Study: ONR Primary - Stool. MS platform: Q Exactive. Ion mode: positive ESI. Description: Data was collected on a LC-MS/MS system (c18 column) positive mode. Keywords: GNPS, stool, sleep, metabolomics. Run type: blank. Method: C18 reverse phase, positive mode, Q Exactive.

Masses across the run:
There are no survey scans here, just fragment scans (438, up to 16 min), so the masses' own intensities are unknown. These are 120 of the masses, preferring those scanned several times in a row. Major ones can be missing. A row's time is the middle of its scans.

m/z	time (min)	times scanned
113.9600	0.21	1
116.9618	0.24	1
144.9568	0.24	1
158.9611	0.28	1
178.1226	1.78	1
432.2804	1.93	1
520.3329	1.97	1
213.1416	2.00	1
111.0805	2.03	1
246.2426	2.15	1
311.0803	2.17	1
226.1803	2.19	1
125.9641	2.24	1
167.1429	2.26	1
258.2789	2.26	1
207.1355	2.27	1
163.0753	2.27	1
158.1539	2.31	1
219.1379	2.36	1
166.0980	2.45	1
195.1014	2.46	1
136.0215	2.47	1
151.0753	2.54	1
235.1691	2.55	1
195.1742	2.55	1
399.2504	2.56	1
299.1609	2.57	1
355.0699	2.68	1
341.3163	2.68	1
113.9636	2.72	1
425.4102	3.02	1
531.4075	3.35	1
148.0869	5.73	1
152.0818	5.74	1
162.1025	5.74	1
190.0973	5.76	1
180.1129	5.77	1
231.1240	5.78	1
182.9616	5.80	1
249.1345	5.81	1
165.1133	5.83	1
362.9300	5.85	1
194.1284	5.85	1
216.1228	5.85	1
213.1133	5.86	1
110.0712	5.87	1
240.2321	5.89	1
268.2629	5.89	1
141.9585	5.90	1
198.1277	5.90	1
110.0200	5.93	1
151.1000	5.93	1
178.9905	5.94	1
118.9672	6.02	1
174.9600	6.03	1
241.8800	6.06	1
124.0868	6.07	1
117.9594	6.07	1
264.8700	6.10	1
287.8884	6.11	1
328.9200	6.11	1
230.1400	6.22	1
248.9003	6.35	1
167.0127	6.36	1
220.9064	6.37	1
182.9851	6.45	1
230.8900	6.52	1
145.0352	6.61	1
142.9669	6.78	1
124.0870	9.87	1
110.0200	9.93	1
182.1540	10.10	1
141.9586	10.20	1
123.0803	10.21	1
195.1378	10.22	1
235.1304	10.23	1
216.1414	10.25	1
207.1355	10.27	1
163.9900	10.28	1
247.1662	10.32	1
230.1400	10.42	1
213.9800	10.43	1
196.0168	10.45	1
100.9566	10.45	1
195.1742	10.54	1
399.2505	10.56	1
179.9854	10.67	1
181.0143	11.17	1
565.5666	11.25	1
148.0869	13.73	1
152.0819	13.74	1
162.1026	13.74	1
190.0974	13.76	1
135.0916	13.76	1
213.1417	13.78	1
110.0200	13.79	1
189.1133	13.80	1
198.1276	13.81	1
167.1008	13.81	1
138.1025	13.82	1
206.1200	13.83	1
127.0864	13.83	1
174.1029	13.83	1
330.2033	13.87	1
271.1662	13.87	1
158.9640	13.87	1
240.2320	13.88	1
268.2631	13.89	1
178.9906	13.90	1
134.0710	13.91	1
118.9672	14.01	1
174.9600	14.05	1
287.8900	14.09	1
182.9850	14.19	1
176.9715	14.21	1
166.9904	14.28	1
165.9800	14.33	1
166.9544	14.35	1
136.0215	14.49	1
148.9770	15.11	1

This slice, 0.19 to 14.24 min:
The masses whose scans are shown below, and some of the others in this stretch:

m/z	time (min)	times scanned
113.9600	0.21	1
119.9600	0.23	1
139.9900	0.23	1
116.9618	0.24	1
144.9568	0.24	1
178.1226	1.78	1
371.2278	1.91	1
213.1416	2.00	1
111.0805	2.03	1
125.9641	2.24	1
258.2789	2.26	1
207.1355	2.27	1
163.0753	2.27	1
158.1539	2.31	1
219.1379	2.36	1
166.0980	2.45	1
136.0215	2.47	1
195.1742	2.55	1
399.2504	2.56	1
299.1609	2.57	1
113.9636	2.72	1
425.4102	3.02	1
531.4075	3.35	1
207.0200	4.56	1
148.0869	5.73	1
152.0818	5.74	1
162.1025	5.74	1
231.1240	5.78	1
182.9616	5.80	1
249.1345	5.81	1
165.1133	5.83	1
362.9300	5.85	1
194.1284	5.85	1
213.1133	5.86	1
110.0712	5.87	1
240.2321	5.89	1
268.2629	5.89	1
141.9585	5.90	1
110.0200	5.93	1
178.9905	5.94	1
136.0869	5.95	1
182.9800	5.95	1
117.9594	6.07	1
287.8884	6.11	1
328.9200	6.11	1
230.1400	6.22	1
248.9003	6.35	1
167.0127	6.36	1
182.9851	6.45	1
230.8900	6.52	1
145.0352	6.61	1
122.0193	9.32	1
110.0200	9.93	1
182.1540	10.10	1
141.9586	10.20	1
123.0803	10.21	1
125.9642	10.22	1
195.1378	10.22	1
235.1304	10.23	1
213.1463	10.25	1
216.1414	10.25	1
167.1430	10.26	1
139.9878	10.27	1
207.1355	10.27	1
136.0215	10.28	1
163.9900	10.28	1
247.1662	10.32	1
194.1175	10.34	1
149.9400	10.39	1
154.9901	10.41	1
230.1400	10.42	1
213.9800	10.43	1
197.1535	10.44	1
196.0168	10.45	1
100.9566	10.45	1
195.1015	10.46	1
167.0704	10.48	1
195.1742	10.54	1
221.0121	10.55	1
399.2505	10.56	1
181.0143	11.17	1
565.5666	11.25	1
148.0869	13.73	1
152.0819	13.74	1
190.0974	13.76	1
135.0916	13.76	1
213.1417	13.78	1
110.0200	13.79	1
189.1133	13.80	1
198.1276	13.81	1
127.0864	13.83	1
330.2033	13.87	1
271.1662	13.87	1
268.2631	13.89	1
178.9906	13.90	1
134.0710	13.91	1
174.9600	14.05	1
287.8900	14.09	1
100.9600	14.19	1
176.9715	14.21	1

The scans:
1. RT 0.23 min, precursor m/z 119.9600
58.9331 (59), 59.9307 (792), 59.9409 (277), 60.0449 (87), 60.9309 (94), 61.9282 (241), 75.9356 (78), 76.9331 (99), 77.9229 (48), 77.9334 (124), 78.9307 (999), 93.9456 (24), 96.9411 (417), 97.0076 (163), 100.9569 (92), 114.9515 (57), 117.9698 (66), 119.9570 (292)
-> Reads as inorganic or metal-containing ion.

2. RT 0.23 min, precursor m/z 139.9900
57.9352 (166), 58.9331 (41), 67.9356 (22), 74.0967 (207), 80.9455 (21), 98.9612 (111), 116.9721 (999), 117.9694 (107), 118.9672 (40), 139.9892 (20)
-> Reads as inorganic or metal-containing ion.

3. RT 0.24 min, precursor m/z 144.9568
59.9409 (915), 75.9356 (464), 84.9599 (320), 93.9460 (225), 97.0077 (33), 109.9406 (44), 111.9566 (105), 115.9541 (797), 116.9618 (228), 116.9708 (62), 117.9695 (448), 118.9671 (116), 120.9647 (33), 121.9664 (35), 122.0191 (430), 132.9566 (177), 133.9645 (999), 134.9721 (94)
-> Reads as inorganic or metal-containing ion.

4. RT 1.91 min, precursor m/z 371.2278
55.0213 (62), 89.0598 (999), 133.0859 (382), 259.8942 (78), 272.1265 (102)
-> Tentative formulas, best first: C16H35O9+, score 0.59. If right, neutral C16H34O9, [M+H]+. Assuming C16H35O9+: fragments: 133.0859 C6H13O3+, 89.0598 C4H9O2+.

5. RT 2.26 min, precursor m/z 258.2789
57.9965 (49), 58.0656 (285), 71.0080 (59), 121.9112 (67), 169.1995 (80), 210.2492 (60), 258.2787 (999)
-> Ion formula C16H36NO+; adduct and structure open.

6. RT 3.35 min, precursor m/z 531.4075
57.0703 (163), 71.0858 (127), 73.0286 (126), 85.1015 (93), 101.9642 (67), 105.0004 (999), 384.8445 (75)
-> Tentative composition C30H59O5S+. Likely class: Carboxylic acids and derivatives.
Assigned peaks: 57.0703 C4H9+; 71.0858 C5H11+; 73.0286 C3H5O2+; 85.1015 C6H13+; 105.0004 C3H5O2S+
Ranked candidates for C30H58O5S [M+H]+: Didodecyl 3,3'-sulphinylbispropionate, CCCCCCCCCCCCOC(=O)CC[S+]([O-])CCC(=O)OCCCCCCCCCCCC: 28%; CCCCCCCCCCCCOC(=O)CCSCCC(=O)OCCCCCCCCCCCCO (in silico): 3%; not listed: 69%

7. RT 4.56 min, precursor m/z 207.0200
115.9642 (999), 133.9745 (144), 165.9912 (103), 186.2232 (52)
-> Reads as inorganic or metal-containing ion.

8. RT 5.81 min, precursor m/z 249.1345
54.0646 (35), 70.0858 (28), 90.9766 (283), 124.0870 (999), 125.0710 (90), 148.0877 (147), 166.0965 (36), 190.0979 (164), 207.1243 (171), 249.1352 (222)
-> Tentative composition C12H17N4O2+.
Assigned peaks: 124.0870 C6H10N3+; 125.0710 C6H9N2O+; 148.0877 C8H10N3+; 190.0979 C10H12N3O+ (loss of C2H5NO); 207.1243 C10H15N4O+ (loss of C2H2O); 249.1352 precursor

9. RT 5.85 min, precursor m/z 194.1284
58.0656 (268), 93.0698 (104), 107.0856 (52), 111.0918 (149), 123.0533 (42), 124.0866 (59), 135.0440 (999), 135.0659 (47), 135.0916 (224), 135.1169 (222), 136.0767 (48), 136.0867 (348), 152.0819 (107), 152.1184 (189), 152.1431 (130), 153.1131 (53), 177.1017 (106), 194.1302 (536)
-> Tentative composition C10H16N3O+.
Assigned peaks: 58.0656 C3H8N+; 93.0698 C7H9+; 107.0856 C8H11+ (loss of C2H5N3O); 111.0918 C6H11N2+ (loss of C4H5NO); 124.0866 C6H10N3+ (loss of C4H6O); 135.0916 C8H11N2+ (loss of C2H5NO); 136.0767 C8H10NO+ (loss of C2H6N2); 136.0867 C7H10N3+ (loss of C3H6O); 152.0819 C7H10N3O+ (loss of C3H6); 152.1184 C8H14N3+ (loss of C2H2O); 177.1017 C10H13N2O+ (loss of NH3); 194.1302 precursor

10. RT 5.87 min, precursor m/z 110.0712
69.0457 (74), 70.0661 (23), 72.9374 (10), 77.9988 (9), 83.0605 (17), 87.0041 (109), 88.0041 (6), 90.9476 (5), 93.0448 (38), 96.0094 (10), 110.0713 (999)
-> Tentative composition C5H8N3+.
Assigned peaks: 69.0457 C3H5N2+ (loss of C2H3N); 70.0661 C4H8N+ (loss of CN2); 83.0605 C4H7N2+ (loss of HCN); 93.0448 C5H5N2+ (loss of NH3); 110.0713 precursor

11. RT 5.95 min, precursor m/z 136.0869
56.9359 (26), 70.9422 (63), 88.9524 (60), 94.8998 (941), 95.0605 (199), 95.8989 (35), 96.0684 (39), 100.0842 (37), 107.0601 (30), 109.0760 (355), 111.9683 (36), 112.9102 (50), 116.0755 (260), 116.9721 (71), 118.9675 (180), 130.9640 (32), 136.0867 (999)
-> Tentative composition C7H10N3+.

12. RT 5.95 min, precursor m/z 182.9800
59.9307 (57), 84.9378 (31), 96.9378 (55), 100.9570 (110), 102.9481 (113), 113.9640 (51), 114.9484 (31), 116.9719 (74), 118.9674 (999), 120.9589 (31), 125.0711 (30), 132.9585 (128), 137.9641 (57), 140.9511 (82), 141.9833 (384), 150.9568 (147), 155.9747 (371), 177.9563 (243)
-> Reads as inorganic or metal-containing ion.

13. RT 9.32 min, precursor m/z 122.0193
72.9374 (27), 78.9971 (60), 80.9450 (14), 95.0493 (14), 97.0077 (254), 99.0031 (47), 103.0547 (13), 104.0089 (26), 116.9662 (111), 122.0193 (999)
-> Neutral losses: H2O to 104.0089.

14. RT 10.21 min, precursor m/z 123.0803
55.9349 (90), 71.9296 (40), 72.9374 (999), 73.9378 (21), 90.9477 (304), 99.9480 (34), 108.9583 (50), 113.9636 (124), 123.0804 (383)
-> Tentative composition C8H11O+. The call may need more than this one scan. Some main peaks are unassigned, so the spectrum may be mixed.

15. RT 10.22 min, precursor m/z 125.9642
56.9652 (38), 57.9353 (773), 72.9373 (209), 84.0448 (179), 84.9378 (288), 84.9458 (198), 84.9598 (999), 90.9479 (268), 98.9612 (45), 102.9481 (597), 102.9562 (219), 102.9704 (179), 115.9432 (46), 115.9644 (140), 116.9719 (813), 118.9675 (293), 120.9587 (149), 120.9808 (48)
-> Reads as inorganic or metal-containing ion.

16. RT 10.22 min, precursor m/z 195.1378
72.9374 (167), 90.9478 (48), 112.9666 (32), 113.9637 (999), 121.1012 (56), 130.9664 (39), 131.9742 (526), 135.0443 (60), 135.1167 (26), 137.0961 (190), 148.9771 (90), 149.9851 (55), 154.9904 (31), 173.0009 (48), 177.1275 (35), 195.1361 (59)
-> C12H19O2+; most likely C12H18O2 as [M+H]+. No structure assigned. Some main peaks are unassigned, so the spectrum may be mixed.

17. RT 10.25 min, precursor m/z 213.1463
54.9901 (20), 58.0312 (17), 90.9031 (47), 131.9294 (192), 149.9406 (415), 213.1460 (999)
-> Reads as inorganic or metal-containing ion.

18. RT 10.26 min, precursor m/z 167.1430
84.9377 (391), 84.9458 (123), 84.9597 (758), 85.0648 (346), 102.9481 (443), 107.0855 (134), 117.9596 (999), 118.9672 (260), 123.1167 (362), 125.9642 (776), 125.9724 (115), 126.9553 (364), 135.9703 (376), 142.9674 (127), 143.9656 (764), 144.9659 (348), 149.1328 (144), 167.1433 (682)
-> Reads as inorganic or metal-containing ion.

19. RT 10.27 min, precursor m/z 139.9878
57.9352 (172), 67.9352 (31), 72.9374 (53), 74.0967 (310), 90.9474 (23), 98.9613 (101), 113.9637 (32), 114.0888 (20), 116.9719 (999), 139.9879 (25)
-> Reads as inorganic or metal-containing ion.

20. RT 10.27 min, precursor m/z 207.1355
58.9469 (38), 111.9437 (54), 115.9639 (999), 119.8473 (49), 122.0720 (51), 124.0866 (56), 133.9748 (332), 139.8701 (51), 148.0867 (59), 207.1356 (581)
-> Unassigned.

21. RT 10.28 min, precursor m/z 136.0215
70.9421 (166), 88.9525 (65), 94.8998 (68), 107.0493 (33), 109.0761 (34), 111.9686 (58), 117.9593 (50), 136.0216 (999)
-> Reads as inorganic or metal-containing ion.

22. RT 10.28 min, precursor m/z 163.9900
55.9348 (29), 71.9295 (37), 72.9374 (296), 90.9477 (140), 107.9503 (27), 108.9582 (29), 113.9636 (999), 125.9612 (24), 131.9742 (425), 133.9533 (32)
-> Reads as inorganic or metal-containing ion.

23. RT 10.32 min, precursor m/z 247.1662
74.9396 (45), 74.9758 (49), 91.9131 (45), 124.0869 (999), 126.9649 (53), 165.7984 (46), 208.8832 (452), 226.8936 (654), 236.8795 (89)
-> Tentative composition C12H19N6+. This ion alone may not settle the call. Some main peaks are unassigned, so the spectrum may be mixed.

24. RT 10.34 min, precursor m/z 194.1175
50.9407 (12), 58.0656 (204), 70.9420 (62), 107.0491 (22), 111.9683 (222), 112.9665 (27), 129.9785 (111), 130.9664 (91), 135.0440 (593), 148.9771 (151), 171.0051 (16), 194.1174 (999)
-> C11H16NO2+; most likely C11H16NO2 as [M]+. No structure assigned.
Assigned peaks: 58.0656 C3H8N+; 135.0440 C8H7O2+ (loss of C3H9N); 194.1174 precursor
Ranked candidates for C11H16NO2 [M]+: (4-carboxyphenyl)methyl-trimethylazanium, C[N+](C)(C)Cc1ccc(C(=O)O)cc1: 32%; not listed: 68%

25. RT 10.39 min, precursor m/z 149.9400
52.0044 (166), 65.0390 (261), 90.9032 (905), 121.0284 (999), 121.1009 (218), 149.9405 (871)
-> Not annotated.

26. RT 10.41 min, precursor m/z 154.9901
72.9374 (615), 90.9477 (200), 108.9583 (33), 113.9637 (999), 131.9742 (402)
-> Reads as inorganic or metal-containing ion.

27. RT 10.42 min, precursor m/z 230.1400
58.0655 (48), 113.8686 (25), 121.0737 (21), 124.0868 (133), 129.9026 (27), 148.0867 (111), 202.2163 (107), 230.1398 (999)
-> Tentative composition C12H16N5+.
Assigned peaks: 58.0655 C3H8N+; 124.0868 C6H10N3+; 148.0867 C8H10N3+ (loss of C4H6N2); 230.1398 precursor

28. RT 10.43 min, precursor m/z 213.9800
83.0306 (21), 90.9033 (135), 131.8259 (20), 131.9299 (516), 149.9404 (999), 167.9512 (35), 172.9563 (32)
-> Reads as inorganic or metal-containing ion.

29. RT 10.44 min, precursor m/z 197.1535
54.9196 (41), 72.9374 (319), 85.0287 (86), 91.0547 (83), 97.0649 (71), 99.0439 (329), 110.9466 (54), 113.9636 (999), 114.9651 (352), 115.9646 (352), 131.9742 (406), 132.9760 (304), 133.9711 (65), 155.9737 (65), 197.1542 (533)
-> Reads as inorganic or metal-containing ion.

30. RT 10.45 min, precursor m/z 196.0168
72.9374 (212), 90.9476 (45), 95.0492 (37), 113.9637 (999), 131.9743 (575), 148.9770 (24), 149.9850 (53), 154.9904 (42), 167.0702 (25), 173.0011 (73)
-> Reads as inorganic or metal-containing ion.

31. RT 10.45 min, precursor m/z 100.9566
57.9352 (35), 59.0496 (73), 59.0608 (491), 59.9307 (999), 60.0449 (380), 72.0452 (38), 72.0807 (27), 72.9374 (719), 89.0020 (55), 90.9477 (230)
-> Reads as inorganic or metal-containing ion.

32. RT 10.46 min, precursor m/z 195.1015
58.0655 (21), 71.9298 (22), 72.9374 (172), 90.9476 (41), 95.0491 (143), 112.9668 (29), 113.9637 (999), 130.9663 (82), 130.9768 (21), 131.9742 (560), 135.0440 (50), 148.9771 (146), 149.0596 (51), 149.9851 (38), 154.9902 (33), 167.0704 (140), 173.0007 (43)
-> Tentative composition C11H15O3+. Some main peaks are unassigned, so the spectrum may be mixed.

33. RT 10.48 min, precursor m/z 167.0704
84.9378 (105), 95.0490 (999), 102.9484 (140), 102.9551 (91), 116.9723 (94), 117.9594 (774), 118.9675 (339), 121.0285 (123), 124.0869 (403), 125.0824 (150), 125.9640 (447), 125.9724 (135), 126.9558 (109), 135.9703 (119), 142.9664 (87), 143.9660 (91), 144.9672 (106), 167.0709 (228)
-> C9H11O3+; most likely C9H10O3 as [M+H]+. No structure assigned. Some main peaks are unassigned, so the spectrum may be mixed.

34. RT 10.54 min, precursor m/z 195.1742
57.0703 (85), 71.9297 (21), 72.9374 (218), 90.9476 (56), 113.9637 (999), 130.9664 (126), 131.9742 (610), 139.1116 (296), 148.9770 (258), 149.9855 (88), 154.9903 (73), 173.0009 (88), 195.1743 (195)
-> Tentative composition C13H23O+. The call may need more than this one scan. Some main peaks are unassigned, so the spectrum may be mixed.

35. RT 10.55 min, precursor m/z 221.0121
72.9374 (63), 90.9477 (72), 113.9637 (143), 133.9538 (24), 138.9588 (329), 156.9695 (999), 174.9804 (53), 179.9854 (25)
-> Reads as inorganic or metal-containing ion.

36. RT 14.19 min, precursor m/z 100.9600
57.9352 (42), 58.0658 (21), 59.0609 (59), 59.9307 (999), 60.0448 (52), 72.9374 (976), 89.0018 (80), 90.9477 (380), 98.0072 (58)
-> Reads as inorganic or metal-containing ion.

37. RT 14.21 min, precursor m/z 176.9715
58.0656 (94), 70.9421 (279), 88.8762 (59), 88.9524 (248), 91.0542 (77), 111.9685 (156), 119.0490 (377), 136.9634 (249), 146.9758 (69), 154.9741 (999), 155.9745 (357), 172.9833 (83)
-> Reads as inorganic or metal-containing ion.

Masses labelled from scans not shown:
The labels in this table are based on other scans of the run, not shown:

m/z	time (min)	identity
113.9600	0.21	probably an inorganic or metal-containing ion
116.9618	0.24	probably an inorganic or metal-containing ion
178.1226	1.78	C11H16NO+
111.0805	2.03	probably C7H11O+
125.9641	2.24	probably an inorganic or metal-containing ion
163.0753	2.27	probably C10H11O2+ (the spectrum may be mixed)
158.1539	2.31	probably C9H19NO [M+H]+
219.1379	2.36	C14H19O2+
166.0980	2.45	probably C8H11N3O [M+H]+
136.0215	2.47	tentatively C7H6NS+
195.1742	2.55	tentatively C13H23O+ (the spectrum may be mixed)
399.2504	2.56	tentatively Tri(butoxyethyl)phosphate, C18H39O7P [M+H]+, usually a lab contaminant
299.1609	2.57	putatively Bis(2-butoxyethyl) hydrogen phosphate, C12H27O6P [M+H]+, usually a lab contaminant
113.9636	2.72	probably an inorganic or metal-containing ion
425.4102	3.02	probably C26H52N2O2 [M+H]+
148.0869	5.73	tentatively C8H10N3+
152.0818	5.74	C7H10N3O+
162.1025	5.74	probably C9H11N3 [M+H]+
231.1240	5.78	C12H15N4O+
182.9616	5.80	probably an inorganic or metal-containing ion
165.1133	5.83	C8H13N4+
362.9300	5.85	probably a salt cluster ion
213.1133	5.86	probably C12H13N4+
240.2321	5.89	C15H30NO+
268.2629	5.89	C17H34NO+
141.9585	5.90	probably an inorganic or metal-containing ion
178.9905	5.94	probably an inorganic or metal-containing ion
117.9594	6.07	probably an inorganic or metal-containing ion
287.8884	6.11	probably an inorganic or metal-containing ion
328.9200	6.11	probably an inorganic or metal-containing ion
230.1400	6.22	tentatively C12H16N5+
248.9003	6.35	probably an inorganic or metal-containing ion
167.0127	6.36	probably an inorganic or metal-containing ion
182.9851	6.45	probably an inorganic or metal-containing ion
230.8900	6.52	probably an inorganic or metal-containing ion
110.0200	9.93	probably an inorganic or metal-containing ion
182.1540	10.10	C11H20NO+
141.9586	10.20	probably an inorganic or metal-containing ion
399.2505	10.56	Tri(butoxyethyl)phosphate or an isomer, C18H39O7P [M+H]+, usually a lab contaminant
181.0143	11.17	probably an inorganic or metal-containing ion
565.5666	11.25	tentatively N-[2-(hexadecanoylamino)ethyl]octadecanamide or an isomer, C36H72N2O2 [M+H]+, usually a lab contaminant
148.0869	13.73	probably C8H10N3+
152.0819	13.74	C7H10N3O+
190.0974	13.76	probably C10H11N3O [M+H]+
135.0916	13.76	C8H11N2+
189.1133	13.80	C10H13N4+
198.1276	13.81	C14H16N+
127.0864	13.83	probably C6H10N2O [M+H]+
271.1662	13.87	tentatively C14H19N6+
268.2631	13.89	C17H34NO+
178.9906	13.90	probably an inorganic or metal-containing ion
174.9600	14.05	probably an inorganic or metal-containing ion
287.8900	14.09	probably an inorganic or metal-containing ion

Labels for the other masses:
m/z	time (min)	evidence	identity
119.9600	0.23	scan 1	probably an inorganic or metal-containing ion
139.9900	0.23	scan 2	probably an inorganic or metal-containing ion
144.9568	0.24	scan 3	probably an inorganic or metal-containing ion
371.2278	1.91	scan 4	unlabelled
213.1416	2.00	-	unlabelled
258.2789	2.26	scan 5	probably C16H36NO+
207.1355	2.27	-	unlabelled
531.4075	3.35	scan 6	tentatively C30H59O5S+
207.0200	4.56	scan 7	probably an inorganic or metal-containing ion
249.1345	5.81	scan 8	tentatively C12H17N4O2+
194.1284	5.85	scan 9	tentatively C10H16N3O+
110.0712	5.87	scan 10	tentatively C5H8N3+
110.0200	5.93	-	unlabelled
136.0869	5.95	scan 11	tentatively C7H10N3+
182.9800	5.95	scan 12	probably an inorganic or metal-containing ion
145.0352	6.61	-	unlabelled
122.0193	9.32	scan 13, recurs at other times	unlabelled (perhaps background, or a peak's tail)
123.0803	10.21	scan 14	tentatively C8H11O+ (the spectrum may be mixed)
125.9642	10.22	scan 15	probably an inorganic or metal-containing ion
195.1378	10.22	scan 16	probably C12H18O2 [M+H]+ (the spectrum may be mixed)
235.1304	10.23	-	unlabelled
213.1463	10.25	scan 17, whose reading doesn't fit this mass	unlabelled
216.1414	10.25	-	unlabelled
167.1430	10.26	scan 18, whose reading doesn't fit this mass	unlabelled
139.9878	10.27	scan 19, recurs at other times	probably an inorganic or metal-containing ion (perhaps background, or a peak's tail)
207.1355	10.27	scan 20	unlabelled
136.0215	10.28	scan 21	probably an inorganic or metal-containing ion
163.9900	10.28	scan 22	probably an inorganic or metal-containing ion
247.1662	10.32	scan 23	tentatively C12H19N6+ (the spectrum may be mixed)
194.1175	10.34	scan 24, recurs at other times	probably C11H16NO2 [M]+ (perhaps background, or a peak's tail)
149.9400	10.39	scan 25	unlabelled
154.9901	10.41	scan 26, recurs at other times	probably an inorganic or metal-containing ion (perhaps background, or a peak's tail)
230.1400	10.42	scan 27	tentatively C12H16N5+
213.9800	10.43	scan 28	probably an inorganic or metal-containing ion
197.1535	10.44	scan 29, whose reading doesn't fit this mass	unlabelled
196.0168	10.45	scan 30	probably an inorganic or metal-containing ion
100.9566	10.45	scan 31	probably an inorganic or metal-containing ion
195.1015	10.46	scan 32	tentatively C11H15O3+ (the spectrum may be mixed)
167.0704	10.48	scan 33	probably C9H10O3 [M+H]+ (the spectrum may be mixed)
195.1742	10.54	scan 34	tentatively C13H23O+ (the spectrum may be mixed)
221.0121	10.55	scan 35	probably an inorganic or metal-containing ion
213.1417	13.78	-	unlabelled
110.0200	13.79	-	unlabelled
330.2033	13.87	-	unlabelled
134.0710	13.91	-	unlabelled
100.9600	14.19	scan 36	probably an inorganic or metal-containing ion
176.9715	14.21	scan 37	probably an inorganic or metal-containing ion